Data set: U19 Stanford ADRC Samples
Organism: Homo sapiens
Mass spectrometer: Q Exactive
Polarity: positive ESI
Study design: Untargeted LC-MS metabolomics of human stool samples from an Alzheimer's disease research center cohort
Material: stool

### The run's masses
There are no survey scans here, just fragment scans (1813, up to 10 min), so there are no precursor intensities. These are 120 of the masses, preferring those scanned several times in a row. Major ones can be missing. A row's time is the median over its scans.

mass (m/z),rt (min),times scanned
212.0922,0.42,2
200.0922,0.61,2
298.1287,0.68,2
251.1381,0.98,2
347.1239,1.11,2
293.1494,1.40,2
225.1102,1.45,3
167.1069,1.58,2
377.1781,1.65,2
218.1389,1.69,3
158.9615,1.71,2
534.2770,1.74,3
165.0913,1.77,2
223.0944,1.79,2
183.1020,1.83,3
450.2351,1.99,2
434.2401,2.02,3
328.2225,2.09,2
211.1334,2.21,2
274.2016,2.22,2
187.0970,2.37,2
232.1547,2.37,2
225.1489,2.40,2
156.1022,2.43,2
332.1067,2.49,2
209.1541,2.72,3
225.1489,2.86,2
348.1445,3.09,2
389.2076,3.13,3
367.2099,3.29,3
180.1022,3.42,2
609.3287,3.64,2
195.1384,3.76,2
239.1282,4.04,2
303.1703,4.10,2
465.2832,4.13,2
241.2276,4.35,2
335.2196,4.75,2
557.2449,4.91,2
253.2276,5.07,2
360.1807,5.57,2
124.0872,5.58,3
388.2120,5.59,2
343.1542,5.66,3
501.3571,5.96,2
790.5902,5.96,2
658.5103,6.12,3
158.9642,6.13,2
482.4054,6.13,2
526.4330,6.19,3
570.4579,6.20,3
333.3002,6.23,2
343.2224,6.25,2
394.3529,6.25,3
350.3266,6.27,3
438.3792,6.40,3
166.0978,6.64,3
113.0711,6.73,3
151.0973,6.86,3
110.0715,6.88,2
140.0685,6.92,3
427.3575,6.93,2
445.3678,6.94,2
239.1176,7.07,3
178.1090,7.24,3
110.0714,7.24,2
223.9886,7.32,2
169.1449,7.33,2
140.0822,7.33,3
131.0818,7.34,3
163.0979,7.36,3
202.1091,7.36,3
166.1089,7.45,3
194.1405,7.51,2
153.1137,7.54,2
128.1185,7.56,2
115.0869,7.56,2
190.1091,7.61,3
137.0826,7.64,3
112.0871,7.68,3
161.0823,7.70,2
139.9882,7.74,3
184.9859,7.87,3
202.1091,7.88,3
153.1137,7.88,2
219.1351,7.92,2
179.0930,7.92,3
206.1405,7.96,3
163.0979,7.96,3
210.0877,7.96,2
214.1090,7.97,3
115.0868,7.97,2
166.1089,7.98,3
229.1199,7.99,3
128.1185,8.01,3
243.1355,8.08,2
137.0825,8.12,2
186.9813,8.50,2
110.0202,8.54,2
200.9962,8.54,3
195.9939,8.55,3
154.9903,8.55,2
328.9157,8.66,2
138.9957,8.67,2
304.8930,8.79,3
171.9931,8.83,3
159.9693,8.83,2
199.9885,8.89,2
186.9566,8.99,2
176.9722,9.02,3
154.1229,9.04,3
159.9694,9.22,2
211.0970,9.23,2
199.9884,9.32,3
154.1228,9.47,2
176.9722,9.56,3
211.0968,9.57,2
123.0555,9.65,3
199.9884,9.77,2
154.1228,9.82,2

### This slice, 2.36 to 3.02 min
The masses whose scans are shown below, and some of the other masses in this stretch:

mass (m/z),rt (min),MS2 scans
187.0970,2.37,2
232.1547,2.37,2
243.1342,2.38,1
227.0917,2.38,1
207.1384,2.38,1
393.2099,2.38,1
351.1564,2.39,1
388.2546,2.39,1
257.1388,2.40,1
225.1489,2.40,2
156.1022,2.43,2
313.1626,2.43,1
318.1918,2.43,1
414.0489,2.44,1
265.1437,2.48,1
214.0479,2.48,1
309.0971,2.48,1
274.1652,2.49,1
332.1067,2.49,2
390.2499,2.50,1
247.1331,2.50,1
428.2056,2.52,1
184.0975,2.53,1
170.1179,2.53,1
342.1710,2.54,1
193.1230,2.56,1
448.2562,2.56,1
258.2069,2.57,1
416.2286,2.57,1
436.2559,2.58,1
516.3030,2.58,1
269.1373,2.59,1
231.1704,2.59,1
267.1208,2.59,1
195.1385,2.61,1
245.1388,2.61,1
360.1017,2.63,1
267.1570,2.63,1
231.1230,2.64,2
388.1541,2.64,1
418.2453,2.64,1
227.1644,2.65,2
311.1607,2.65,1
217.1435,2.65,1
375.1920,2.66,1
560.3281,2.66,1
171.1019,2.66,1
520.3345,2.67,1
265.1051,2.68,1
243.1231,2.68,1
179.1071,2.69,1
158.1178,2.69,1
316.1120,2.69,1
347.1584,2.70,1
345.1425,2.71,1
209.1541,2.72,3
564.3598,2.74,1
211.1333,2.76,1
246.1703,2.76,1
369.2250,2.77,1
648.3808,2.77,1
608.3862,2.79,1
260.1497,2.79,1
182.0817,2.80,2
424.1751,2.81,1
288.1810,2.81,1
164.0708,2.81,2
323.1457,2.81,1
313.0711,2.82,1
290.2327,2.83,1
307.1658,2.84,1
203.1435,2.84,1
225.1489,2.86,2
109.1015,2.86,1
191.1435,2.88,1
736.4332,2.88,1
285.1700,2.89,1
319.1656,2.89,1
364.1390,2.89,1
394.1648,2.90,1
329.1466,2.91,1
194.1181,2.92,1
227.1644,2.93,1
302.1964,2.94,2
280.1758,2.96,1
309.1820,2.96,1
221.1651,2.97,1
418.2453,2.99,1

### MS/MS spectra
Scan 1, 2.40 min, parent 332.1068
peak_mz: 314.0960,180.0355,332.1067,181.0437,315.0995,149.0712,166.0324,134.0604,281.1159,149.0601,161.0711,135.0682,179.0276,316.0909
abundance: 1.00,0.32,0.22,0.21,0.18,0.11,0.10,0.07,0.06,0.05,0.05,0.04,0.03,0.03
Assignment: C16H18N3O3S+; most likely C16H17N3O3S as [M+H]+. No structure assigned. Likely class: Benzimidazoles.
Possible structures for C16H17N3O3S [M+H]+ (probability):
  COc1ccc2nc(SCc3[nH]cc(C)c(=O)c3CO)[nH]c2c1 (in silico), p=16%
  COc1ccc2nc(S(=O)Cc3[nH]cc(C)c(=O)c3C)[nH]c2c1, p=5%
  other, p=79%
Peaks:
  332.1067 C16H18N3O3S+ precursor
  314.0960 C16H16N3O2S+
  181.0437 C8H9N2OS+
  180.0355 C8H8N2OS+•
  166.0324 C8H8NOS+
  161.0711 C9H9N2O+
  149.0712 C8H9N2O+
  149.0601 C9H9O2+
  134.0604 C8H8NO+

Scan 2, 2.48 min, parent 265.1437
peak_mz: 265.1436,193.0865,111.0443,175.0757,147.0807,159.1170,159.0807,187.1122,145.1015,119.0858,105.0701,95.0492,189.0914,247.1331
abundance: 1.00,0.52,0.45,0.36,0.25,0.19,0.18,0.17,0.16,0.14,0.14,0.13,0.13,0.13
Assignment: Ion formula C15H21O4+; adduct and structure open.
Peaks:
  265.1436 C15H21O4+ precursor
  247.1331 C15H19O3+
  193.0865 C11H13O3+
  189.0914 C12H13O2+
  187.1122 C13H15O+
  175.0757 C11H11O2+
  159.1170 C12H15+
  159.0807 C11H11O+
  147.0807 C10H11O+
  145.1015 C11H13+
  119.0858 C9H11+
  111.0443 C6H7O2+
  105.0701 C8H9+
  95.0492 C6H7O+

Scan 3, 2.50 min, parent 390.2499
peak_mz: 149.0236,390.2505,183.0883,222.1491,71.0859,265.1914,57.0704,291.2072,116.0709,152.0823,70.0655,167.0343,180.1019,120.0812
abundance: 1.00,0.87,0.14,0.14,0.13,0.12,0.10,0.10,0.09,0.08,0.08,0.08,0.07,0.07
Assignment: Fragments with one fitting formula: 120.0812 C8H10N+, 116.0709 C5H10NO2+, 71.0859 C5H11+, 70.0655 C4H8N+, 57.0704 C4H9+. Formula: undetermined. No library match.

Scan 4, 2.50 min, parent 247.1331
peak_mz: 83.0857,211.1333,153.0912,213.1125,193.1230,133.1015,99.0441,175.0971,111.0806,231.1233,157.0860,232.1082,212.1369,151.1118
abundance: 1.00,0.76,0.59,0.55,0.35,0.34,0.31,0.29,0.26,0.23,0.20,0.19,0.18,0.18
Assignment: Ion formula C15H19O3+; adduct and structure open.
Peaks:
  193.1230 C12H17O2+
  157.0860 C8H13O3+
  153.0912 C9H13O2+
  151.1118 C10H15O+
  133.1015 C10H13+
  111.0806 C7H11O+
  99.0441 C5H7O2+
  83.0857 C6H11+

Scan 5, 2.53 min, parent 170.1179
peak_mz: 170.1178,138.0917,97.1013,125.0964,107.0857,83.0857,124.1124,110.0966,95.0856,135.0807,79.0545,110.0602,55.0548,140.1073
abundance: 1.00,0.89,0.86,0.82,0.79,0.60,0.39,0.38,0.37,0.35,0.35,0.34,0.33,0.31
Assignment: Ion formula C9H16NO2+; adduct and structure open.
Peaks:
  170.1178 C9H16NO2+ precursor
  140.1073 C8H14NO+
  138.0917 C8H12NO+
  135.0807 C9H11O+
  125.0964 C8H13O+
  124.1124 C8H14N+
  110.0966 C7H12N+
  110.0602 C6H8NO+
  107.0857 C8H11+
  97.1013 C7H13+
  95.0856 C7H11+
  83.0857 C6H11+
  79.0545 C6H7+
  55.0548 C4H7+

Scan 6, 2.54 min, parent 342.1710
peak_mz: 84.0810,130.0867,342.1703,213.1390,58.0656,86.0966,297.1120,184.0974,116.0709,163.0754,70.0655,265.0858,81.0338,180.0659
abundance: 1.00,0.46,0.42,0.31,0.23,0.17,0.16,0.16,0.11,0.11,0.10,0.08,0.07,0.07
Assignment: Ion formula C20H24NO4+; adduct and structure open.
Possible structures (probability):
  Magnoflorine, COc1cc2c3c(c1[O-])-c1c(ccc(OC)c1O)CC3[N+](C)(C)CC2 as [M]+, p=25%
  COc1cc2c(cc1O)CC1c3c(cc(O)c(OC)c3-2)CC[N+]1(C)C as [M]+, p=10%
  Laurifoline, COc1cc2c(cc1O)CC1c3c(cc(OC)c(O)c3-2)CC[N+]1(C)C as [M]+, p=6%
  COc1ccc2c(c1O)-c1c(O)c(OC)cc3c1C(C2)C[N+](C)(C)C3 as [M]+, p=4%
  other, p=55%
Peaks:
  342.1703 C20H24NO4+ precursor
  297.1120 C18H17O4+
  265.0858 C17H13O3+
  184.0974 C9H14NO3+
  180.0659 C9H10NO3+
  163.0754 C10H11O2+
  130.0867 C6H12NO2+
  116.0709 C5H10NO2+
  86.0966 C5H12N+
  84.0810 C5H10N+
  81.0338 C5H5O+
  70.0655 C4H8N+
  58.0656 C3H8N+

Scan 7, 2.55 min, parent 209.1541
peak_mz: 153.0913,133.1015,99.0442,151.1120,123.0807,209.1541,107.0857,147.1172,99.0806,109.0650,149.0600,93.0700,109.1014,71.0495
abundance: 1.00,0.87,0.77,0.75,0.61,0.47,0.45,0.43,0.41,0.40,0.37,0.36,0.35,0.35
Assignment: Ion formula C13H21O2+; adduct and structure open.
Peaks:
  209.1541 C13H21O2+ precursor
  153.0913 C9H13O2+
  151.1120 C10H15O+
  147.1172 C11H15+
  133.1015 C10H13+
  123.0807 C8H11O+
  109.1014 C8H13+
  109.0650 C7H9O+
  107.0857 C8H11+
  99.0806 C6H11O+
  99.0442 C5H7O2+
  93.0700 C7H9+
  71.0495 C4H7O+

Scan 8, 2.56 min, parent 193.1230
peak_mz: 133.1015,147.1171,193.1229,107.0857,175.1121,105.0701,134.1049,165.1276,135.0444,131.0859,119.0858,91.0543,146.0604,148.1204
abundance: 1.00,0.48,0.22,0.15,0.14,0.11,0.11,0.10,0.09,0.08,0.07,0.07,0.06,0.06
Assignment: Ion formula C12H17O2+; adduct and structure open.
Peaks:
  193.1229 C12H17O2+ precursor
  175.1121 C12H15O+
  165.1276 C11H17O+
  147.1171 C11H15+
  135.0444 C8H7O2+
  133.1015 C10H13+
  131.0859 C10H11+
  119.0858 C9H11+
  107.0857 C8H11+
  105.0701 C8H9+
  91.0543 C7H7+

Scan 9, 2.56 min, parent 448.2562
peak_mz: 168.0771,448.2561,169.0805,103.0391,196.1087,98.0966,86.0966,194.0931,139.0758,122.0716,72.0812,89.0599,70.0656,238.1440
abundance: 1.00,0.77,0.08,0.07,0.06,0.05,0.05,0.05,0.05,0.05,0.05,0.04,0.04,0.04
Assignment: C22H34N5O5+; most likely C22H33N5O5 as [M+H]+. No structure assigned. Likely class: Diazinanes.
Possible structures for C22H33N5O5 [M+H]+ (probability):
  COc1nc(N2CCN(CCCCN3C(=O)CC4(CCCC4)C(O)C3=O)CC2)ncc1O, p=28%
  COc1nc(N2CCN(CCCCN3C(=O)CC4(CCC(O)C4)CC3=O)CC2)ncc1O (in silico), p=6%
  other, p=66%
Peaks:
  448.2561 C22H34N5O5+ precursor
  196.1087 C9H14N3O2+
  194.0931 C9H12N3O2+
  168.0771 C7H10N3O2+
  139.0758 C8H11O2+
  122.0716 C6H8N3+
  103.0391 C4H7O3+
  98.0966 C6H12N+
  86.0966 C5H12N+
  72.0812 C4H10N+

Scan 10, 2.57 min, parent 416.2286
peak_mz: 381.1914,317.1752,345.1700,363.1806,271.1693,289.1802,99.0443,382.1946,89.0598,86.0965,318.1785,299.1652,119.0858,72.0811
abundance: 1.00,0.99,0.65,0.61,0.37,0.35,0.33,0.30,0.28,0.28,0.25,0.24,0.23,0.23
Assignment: Ion formula C20H34NO8+; adduct and structure open.
Peaks:
  381.1914 C20H29O7+
  363.1806 C20H27O6+
  345.1700 C20H25O5+
  317.1752 C19H25O4+
  299.1652 C19H23O3+
  289.1802 C18H25O3+
  271.1693 C18H23O2+
  119.0858 C9H11+
  99.0443 C5H7O2+
  89.0598 C4H9O2+

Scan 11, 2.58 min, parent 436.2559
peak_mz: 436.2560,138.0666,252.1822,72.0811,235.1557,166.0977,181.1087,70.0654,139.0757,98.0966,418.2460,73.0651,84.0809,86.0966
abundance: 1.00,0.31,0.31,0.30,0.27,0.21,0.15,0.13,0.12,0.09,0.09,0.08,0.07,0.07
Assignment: Tentative composition C21H34N5O5+. This ion alone may not settle the call.
Peaks:
  436.2560 C21H34N5O5+ precursor
  418.2460 C21H32N5O4+
  235.1557 C12H19N4O+
  181.1087 C8H13N4O+
  166.0977 C8H12N3O+
  139.0757 C8H11O2+
  138.0666 C6H8N3O+
  98.0966 C6H12N+
  86.0966 C5H12N+
  84.0809 C5H10N+
  73.0651 C4H9O+
  72.0811 C4H10N+
  70.0654 C4H8N+

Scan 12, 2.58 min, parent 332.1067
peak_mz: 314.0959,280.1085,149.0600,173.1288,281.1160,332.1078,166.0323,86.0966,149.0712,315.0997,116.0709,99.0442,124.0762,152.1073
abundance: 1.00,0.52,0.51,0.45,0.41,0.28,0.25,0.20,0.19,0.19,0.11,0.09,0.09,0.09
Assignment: C16H18N3O3S+; most likely C16H17N3O3S as [M+H]+. No structure assigned. Likely class: Benzimidazoles.
Possible structures for C16H17N3O3S [M+H]+ (probability):
  COc1ccc2nc(SCc3[nH]cc(C)c(=O)c3CO)[nH]c2c1 (in silico), p=15%
  COc1ccc2nc(S(=O)Cc3[nH]cc(C)c(=O)c3C)[nH]c2c1, p=11%
  other, p=74%
Peaks:
  332.1078 C16H18N3O3S+ precursor
  314.0959 C16H16N3O2S+
  281.1160 C16H15N3O2+•
  280.1085 C16H14N3O2+
  166.0323 C8H8NOS+
  152.1073 C9H14NO+
  149.0712 C8H9N2O+
  149.0600 C9H9O2+
  124.0762 C7H10NO+
  116.0709 C5H10NO2+
  99.0442 C5H7O2+
  86.0966 C5H12N+

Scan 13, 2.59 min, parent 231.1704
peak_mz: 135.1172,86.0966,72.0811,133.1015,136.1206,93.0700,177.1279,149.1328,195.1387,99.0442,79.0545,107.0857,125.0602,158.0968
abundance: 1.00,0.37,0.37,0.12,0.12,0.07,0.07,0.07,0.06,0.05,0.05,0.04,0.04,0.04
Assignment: C11H23N2O3+; most likely C11H22N2O3 as [M+H]+. No structure assigned. Likely class: Carboxylic acids and derivatives.
Peaks:
  135.1172 C10H15+
  133.1015 C10H13+
  125.0602 C7H9O2+
  107.0857 C8H11+
  99.0442 C5H7O2+
  93.0700 C7H9+
  86.0966 C5H12N+
  79.0545 C6H7+
  72.0811 C4H10N+

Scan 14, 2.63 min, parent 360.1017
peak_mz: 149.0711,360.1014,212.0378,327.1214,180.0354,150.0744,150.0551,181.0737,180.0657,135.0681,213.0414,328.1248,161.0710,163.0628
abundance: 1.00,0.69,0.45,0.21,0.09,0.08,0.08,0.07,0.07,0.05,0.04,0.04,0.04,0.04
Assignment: Omeprazole sulfide 5-carboxylic acid, C17H17N3O4S, [M+H]+, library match (level 2). SMILES COc1ccc2[nH]c(SCc3ncc(C(=O)O)c(OC)c3C)nc2c1.
Peaks:
  360.1014 C17H18N3O4S+ precursor
  327.1214 C17H17N3O4+•
  212.0378 C9H10NO3S+ (piece *SCc1ncc(C(=O)O)c(OC)c1C)
  180.0657 C9H10NO3+ (piece *Cc1ncc(C(=O)O)c(OC)c1C)
  161.0710 C9H9N2O+
  150.0551 C8H8NO2+
  149.0711 C8H9N2O+ (piece *c1nc2cc(OC)ccc2[nH]1)

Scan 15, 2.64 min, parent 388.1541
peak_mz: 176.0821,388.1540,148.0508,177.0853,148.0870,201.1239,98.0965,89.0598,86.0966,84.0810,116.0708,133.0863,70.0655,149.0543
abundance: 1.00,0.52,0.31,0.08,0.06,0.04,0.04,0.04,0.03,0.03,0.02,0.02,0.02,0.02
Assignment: [M+H]+ of C19H22ClN5O2; best candidate, uncertain: 4'-hydroxytrazodone, O=c1n(CCCN2CCN(c3ccc(O)c(Cl)c3)CC2)nc2ccccn12. Likely class: Diazinanes.
Possible structures for C19H22ClN5O2 [M+H]+ (probability):
  4'-hydroxytrazodone, O=c1n(CCCN2CCN(c3ccc(O)c(Cl)c3)CC2)nc2ccccn12, p=62%
  O=c1n(CCC[N+]2([O-])CCN(c3cccc(Cl)c3)CC2)nc2ccccn12, p=4%
  other, p=34%
Peaks:
  388.1540 C19H23ClN5O2+ precursor
  176.0821 C9H10N3O+
  148.0870 C8H10N3+
  148.0508 C7H6N3O+
  98.0965 C6H12N+

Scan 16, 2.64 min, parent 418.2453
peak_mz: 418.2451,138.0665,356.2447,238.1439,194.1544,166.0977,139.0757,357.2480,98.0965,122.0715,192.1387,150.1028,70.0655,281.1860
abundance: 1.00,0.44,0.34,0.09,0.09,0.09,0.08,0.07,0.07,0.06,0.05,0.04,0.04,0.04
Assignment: C21H32N5O4+; most likely C21H31N5O4 as [M+H]+. No structure assigned. Likely class: Diazinanes.
Possible structures for C21H31N5O4 [M+H]+ (probability):
  O=C1CC2(CCCC2)C(O)C(=O)N1CCCCN1CCN(c2ncc(O)cn2)CC1, p=39%
  O=C1CC2(CCCC2)C(C(=O)NCCCCN2CCN(c3ncc(O)cn3)CC2)O1 (in silico), p=7%
  other, p=54%
Peaks:
  418.2451 C21H32N5O4+ precursor
  356.2447 C20H30N5O+
  281.1860 C15H25N2O3+
  238.1439 C13H20NO3+
  194.1544 C12H20NO+
  192.1387 C12H18NO+
  166.0977 C8H12N3O+
  150.1028 C8H12N3+
  139.0757 C8H11O2+
  138.0665 C6H8N3O+
  122.0715 C6H8N3+
  98.0965 C6H12N+
  70.0655 C4H8N+

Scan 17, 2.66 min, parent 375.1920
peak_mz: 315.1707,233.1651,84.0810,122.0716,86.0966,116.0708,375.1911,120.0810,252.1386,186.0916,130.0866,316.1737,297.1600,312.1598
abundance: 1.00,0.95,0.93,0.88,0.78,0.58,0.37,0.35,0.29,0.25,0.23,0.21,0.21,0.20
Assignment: C20H27N2O5+; most likely C20H26N2O5 as [M+H]+. No structure assigned. A better scan would help confirm this.
Peaks:
  375.1911 C20H27N2O5+ precursor
  315.1707 C18H23N2O3+
  312.1598 C19H22NO3+
  297.1600 C18H21N2O2+
  252.1386 C17H18NO+
  233.1651 C14H21N2O+
  186.0916 C12H12NO+
  130.0866 C6H12NO2+
  120.0810 C8H10N+
  116.0708 C5H10NO2+
  86.0966 C5H12N+
  84.0810 C5H10N+

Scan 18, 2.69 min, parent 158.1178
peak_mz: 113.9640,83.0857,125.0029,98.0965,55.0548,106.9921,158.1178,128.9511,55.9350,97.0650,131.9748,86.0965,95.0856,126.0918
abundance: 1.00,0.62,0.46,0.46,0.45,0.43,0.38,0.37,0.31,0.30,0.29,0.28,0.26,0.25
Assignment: C8H16NO2+; most likely C8H15NO2 as [M+H]+. No structure assigned. Much of the strong signal is not assigned to this ion.

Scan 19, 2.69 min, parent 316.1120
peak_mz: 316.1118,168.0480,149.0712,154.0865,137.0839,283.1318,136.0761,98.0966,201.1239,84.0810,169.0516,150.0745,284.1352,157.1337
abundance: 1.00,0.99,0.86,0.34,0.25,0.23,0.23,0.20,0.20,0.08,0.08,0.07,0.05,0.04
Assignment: Tentative: Omeprazole 4-desmethylthioether (C16H17N3O2S, [M+H]+), COc1ccc2[nH]c(SCc3[nH]cc(C)c(=O)c3C)nc2c1, or a close isomer.
Peaks:
  316.1118 C16H18N3O2S+ precursor
  283.1318 C16H17N3O2+•
  168.0480 C8H10NOS+
  149.0712 C8H9N2O+
  137.0839 C8H11NO+•
  136.0761 C8H10NO+

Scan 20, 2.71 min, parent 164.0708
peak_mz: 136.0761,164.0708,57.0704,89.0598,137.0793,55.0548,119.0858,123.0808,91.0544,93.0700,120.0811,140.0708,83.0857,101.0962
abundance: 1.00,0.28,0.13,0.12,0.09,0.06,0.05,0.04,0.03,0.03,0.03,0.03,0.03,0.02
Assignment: Ion formula C9H10NO2+; adduct and structure open.
Peaks:
  164.0708 C9H10NO2+ precursor
  136.0761 C8H10NO+
  55.0548 C4H7+

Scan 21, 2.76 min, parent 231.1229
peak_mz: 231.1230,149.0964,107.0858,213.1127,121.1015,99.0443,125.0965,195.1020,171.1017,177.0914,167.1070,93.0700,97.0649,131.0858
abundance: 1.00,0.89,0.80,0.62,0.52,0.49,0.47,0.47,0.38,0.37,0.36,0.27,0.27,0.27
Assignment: Ion C11H19O5+; neutral C11H18O5, RDBE 3; structure open.
Peaks:
  231.1230 C11H19O5+ precursor
  213.1127 C11H17O4+
  195.1020 C11H15O3+
  177.0914 C11H13O2+
  171.1017 C9H15O3+
  167.1070 C10H15O2+
  149.0964 C10H13O+
  131.0858 C10H11+
  125.0965 C8H13O+
  121.1015 C9H13+
  107.0858 C8H11+
  99.0443 C5H7O2+
  97.0649 C6H9O+
  93.0700 C7H9+

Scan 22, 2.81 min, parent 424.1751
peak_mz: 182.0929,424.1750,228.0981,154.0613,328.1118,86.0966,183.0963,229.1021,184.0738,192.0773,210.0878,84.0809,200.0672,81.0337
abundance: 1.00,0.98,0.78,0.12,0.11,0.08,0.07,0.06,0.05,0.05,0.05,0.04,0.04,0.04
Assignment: Fragments with one fitting formula: 154.0613 C6H8N3O2+, 86.0966 C5H12N+. Candidate ion formulas, none certain: C16H30N3O8S+ 0.23. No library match.

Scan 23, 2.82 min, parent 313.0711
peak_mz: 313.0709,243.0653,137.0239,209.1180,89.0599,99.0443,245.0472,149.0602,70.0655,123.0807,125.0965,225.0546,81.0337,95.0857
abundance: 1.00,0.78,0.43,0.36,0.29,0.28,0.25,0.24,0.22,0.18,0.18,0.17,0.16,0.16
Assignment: Fragments with one fitting formula: 99.0443 C5H7O2+, 95.0857 C7H11+, 89.0599 C4H9O2+, 81.0337 C5H5O+, 70.0655 C4H8N+. Often a marker: 89.0599 (polyethylene glycol unit), 70.0655 (proline immonium); isomers are possible. Formula: undetermined. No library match.

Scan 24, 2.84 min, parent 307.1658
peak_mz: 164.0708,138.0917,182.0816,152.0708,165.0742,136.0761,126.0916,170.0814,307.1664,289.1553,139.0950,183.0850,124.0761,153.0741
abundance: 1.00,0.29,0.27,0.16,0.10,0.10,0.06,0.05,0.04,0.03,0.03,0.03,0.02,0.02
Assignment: Ion formula C16H23N2O4+; adduct and structure open.
Peaks:
  307.1664 C16H23N2O4+ precursor
  182.0816 C9H12NO3+
  170.0814 C8H12NO3+
  164.0708 C9H10NO2+
  152.0708 C8H10NO2+
  138.0917 C8H12NO+
  136.0761 C8H10NO+
  126.0916 C7H12NO+

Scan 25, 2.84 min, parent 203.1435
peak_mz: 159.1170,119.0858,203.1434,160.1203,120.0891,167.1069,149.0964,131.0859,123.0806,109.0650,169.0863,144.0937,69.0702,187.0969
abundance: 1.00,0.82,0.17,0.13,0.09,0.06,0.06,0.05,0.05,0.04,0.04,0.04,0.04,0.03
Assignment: Ion formula C14H19O+; adduct and structure open.
Peaks:
  203.1434 C14H19O+ precursor
  159.1170 C12H15+
  149.0964 C10H13O+
  131.0859 C10H11+
  123.0806 C8H11O+
  119.0858 C9H11+
  109.0650 C7H9O+

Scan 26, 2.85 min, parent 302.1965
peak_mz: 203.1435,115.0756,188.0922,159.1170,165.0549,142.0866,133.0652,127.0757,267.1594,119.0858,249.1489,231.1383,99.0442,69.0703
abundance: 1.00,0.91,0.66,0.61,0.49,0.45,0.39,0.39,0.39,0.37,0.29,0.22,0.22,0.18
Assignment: Ion formula C15H28NO5+; adduct and structure open.
Peaks:
  267.1594 C15H23O4+
  249.1489 C15H21O3+
  231.1383 C15H19O2+
  203.1435 C14H19O+
  188.0922 C8H14NO4+
  165.0549 C9H9O3+
  159.1170 C12H15+
  142.0866 C7H12NO2+
  133.0652 C9H9O+
  127.0757 C7H11O2+
  119.0858 C9H11+
  115.0756 C6H11O2+
  99.0442 C5H7O2+
  69.0703 C5H9+

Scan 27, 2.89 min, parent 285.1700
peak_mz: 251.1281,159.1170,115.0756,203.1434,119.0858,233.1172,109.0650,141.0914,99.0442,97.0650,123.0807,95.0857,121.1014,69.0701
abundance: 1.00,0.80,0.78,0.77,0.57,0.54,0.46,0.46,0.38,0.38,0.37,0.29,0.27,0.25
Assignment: Precursor ion composition C15H25O5+; no structure assigned.
Peaks:
  251.1281 C14H19O4+
  233.1172 C14H17O3+
  203.1434 C14H19O+
  159.1170 C12H15+
  141.0914 C8H13O2+
  123.0807 C8H11O+
  121.1014 C9H13+
  119.0858 C9H11+
  115.0756 C6H11O2+
  109.0650 C7H9O+
  99.0442 C5H7O2+
  97.0650 C6H9O+
  95.0857 C7H11+
  69.0701 C5H9+

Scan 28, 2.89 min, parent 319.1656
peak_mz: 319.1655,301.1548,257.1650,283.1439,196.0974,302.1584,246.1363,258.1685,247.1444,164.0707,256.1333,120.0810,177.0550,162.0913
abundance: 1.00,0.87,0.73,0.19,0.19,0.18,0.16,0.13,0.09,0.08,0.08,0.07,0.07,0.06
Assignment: C17H23N2O4+; most likely C17H22N2O4 as [M+H]+. No structure assigned.
Peaks:
  319.1655 C17H23N2O4+ precursor
  301.1548 C17H21N2O3+
  283.1439 C17H19N2O2+
  257.1650 C16H21N2O+
  256.1333 C16H18NO2+
  247.1444 C14H19N2O2+
  246.1363 C14H18N2O2+•
  196.0974 C10H14NO3+
  177.0550 C10H9O3+
  164.0707 C9H10NO2+
  162.0913 C10H12NO+
  120.0810 C8H10N+

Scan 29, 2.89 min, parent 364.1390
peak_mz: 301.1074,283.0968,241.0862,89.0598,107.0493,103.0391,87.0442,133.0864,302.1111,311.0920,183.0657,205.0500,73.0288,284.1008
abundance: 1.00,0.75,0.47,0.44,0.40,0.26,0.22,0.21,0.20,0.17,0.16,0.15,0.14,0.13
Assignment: C18H22NO7+; most likely C18H18O7 as [M+NH4]+. No structure assigned.
Peaks:
  311.0920 C18H15O5+
  301.1074 C17H17O5+
  283.0968 C17H15O4+
  241.0862 C15H13O3+
  205.0500 C11H9O4+
  183.0657 C9H11O4+
  133.0864 C6H13O3+
  107.0493 C7H7O+
  103.0391 C4H7O3+
  89.0598 C4H9O2+
  87.0442 C4H7O2+
  73.0288 C3H5O2+

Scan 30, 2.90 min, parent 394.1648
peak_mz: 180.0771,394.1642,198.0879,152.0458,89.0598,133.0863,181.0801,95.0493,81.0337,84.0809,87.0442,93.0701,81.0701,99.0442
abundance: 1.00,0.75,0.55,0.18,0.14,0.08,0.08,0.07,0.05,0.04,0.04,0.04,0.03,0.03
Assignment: Tentative composition C21H25NNaO5+. This ion alone may not settle the call.

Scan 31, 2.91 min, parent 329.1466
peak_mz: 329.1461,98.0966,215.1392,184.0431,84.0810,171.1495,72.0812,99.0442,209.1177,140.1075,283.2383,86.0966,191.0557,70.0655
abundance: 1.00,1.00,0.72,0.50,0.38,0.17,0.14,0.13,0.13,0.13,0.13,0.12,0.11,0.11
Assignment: Fragments with one fitting formula: 171.1495 C9H19N2O+, 140.1075 C8H14NO+, 99.0442 C5H7O2+, 98.0966 C6H12N+, 86.0966 C5H12N+, 84.0810 C5H10N+, 72.0812 C4H10N+, 70.0655 C4H8N+. Often a marker: 84.0810 (lysine or pipecolate immonium); isomers are possible. Formula: undetermined. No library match.

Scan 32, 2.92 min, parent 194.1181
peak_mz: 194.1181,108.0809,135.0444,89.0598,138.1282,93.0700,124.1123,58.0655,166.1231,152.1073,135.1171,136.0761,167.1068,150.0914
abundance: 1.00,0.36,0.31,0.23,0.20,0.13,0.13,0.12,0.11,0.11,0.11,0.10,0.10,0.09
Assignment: Ion formula C11H16NO2+; adduct and structure open.
Peaks:
  194.1181 C11H16NO2+ precursor
  167.1068 C10H15O2+
  166.1231 C10H16NO+
  152.1073 C9H14NO+
  150.0914 C9H12NO+
  138.1282 C9H16N+
  136.0761 C8H10NO+
  135.1171 C10H15+
  135.0444 C8H7O2+
  124.1123 C8H14N+
  108.0809 C7H10N+
  93.0700 C7H9+
  58.0655 C3H8N+

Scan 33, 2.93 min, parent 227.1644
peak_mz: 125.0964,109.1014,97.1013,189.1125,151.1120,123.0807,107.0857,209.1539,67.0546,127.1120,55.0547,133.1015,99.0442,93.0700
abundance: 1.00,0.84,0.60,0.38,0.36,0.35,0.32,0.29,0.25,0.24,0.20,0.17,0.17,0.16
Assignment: Ion formula C13H23O3+; adduct and structure open.
Peaks:
  209.1539 C13H21O2+
  151.1120 C10H15O+
  133.1015 C10H13+
  127.1120 C8H15O+
  125.0964 C8H13O+
  123.0807 C8H11O+
  109.1014 C8H13+
  107.0857 C8H11+
  99.0442 C5H7O2+
  97.1013 C7H13+
  93.0700 C7H9+
  67.0546 C5H7+
  55.0547 C4H7+

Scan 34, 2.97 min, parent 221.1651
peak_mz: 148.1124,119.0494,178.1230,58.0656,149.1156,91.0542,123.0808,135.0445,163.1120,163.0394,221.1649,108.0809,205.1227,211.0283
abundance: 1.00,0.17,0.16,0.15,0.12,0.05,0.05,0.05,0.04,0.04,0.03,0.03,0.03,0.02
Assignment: C13H21N2O+; most likely C13H20N2O as [M+H]+. No structure assigned.
Peaks:
  221.1649 C13H21N2O+ precursor
  178.1230 C11H16NO+
  163.1120 C11H15O+
  148.1124 C10H14N+
  123.0808 C8H11O+
  119.0494 C8H7O+
  91.0542 C7H7+
  58.0656 C3H8N+

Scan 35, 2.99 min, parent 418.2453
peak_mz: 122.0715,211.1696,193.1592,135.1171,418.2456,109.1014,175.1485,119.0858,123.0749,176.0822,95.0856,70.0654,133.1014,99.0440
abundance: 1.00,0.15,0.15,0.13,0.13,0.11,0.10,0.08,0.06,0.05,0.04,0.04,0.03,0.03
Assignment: Candidate ion formulas, none certain: C21H32N5O4+ 0.59. The first would be C21H31N5O4 as [M+H]+. Under C21H32N5O4+: fragments: 211.1696 C13H23O2+, 193.1592 C13H21O+, 176.0822 C9H10N3O+, 175.1485 C13H19+, 135.1171 C10H15+, 122.0715 C6H8N3+, 119.0858 C9H11+, 109.1014 C8H13+. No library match.

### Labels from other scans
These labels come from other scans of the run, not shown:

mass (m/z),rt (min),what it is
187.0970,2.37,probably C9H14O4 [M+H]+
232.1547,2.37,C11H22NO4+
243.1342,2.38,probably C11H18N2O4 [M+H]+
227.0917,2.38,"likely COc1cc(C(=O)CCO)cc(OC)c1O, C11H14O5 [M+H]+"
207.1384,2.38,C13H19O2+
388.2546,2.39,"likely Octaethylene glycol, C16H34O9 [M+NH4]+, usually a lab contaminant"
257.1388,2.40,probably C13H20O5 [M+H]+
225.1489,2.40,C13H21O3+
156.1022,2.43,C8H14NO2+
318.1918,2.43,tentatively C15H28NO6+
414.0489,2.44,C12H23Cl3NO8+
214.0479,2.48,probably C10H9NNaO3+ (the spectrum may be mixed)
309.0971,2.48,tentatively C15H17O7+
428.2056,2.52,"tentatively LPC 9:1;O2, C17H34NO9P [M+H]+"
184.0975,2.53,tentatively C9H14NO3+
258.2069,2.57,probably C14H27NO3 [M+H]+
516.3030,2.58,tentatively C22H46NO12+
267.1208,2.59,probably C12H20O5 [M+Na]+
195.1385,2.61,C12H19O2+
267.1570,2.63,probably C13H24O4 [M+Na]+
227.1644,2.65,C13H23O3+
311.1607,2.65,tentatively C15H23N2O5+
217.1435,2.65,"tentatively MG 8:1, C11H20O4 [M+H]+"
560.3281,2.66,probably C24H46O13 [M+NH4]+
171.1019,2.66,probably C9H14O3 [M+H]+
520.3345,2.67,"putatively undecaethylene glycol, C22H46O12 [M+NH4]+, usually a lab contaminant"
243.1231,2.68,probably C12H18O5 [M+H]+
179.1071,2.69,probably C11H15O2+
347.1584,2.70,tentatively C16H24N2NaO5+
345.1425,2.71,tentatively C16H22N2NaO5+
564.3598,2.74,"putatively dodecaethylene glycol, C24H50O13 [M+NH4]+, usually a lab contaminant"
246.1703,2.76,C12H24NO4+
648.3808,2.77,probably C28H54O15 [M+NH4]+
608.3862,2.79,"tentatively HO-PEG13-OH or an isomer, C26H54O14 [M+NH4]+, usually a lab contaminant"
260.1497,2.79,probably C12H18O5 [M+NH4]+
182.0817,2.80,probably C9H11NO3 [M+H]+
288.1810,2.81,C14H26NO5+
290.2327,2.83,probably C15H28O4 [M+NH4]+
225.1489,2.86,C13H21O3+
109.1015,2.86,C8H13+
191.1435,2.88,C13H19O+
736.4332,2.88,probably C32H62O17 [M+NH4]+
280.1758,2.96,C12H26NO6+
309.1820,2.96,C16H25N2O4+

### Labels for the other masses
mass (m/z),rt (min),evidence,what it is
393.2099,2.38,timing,"probably [M+Na]+ of the molecule that gives 388.2546 (likely Octaethylene glycol), usually a lab contaminant"
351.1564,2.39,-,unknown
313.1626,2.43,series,"probably an ethoxylated polymer, in a series 44.026 Da apart in neutral mass"
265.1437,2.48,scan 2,C15H21O4+
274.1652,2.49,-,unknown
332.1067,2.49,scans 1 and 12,probably C16H17N3O3S [M+H]+
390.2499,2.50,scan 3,unknown
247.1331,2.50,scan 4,C15H19O3+
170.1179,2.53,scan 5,C9H16NO2+
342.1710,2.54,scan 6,C20H24NO4+
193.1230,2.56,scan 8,C12H17O2+
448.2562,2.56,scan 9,probably C22H33N5O5 [M+H]+
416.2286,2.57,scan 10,C20H34NO8+
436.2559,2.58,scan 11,tentatively C21H34N5O5+
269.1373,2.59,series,"probably an ethoxylated polymer, in a series 44.026 Da apart in neutral mass"
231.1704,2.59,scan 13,probably C11H22N2O3 [M+H]+
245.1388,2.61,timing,probably [M+H]+ of the molecule that gives 267.1208 (C12H20O5)
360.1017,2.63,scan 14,"putatively Omeprazole sulfide 5-carboxylic acid, C17H17N3O4S [M+H]+"
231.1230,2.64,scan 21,C11H19O5+
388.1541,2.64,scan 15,"tentatively 4'-hydroxytrazodone, C19H22ClN5O2 [M+H]+"
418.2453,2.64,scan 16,probably C21H31N5O4 [M+H]+
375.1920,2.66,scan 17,probably C20H26N2O5 [M+H]+
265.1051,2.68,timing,probably [M+Na]+ of the molecule that gives 243.1231 (C12H18O5)
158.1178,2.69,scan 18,probably C8H15NO2 [M+H]+ (the spectrum may be mixed)
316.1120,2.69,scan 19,"tentatively Omeprazole 4-desmethylthioether or an isomer, C16H17N3O2S [M+H]+"
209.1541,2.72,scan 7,C13H21O2+
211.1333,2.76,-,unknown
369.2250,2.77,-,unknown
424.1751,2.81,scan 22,unknown
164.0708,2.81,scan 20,C9H10NO2+
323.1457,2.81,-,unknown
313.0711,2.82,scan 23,unknown
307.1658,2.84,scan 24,C16H23N2O4+
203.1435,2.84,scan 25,C14H19O+
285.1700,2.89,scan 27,C15H25O5+
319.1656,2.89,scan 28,probably C17H22N2O4 [M+H]+
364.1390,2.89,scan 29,probably C18H18O7 [M+NH4]+
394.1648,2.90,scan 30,tentatively C21H25NNaO5+
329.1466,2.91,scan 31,unknown
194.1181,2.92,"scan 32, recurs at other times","C11H16NO2+ (perhaps background, or a peak's tail)"
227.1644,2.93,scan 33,C13H23O3+
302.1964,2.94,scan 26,C15H28NO5+
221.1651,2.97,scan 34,probably C13H20N2O [M+H]+
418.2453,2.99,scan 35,unknown

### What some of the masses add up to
- At 2.39 min, 2 masses probably come from one molecule, likely Octaethylene glycol (C16H34O9), usually a lab contaminant: 388.2546 [M+NH4]+ and 393.2099 [M+Na]+.
- At 2.59 min, 2 masses probably come from one molecule, C12H20O5: 267.1208 [M+Na]+ and 245.1388 [M+H]+.
- At 2.68 min, 2 masses probably come from one molecule, C12H18O5: 243.1231 [M+H]+ and 265.1051 [M+Na]+.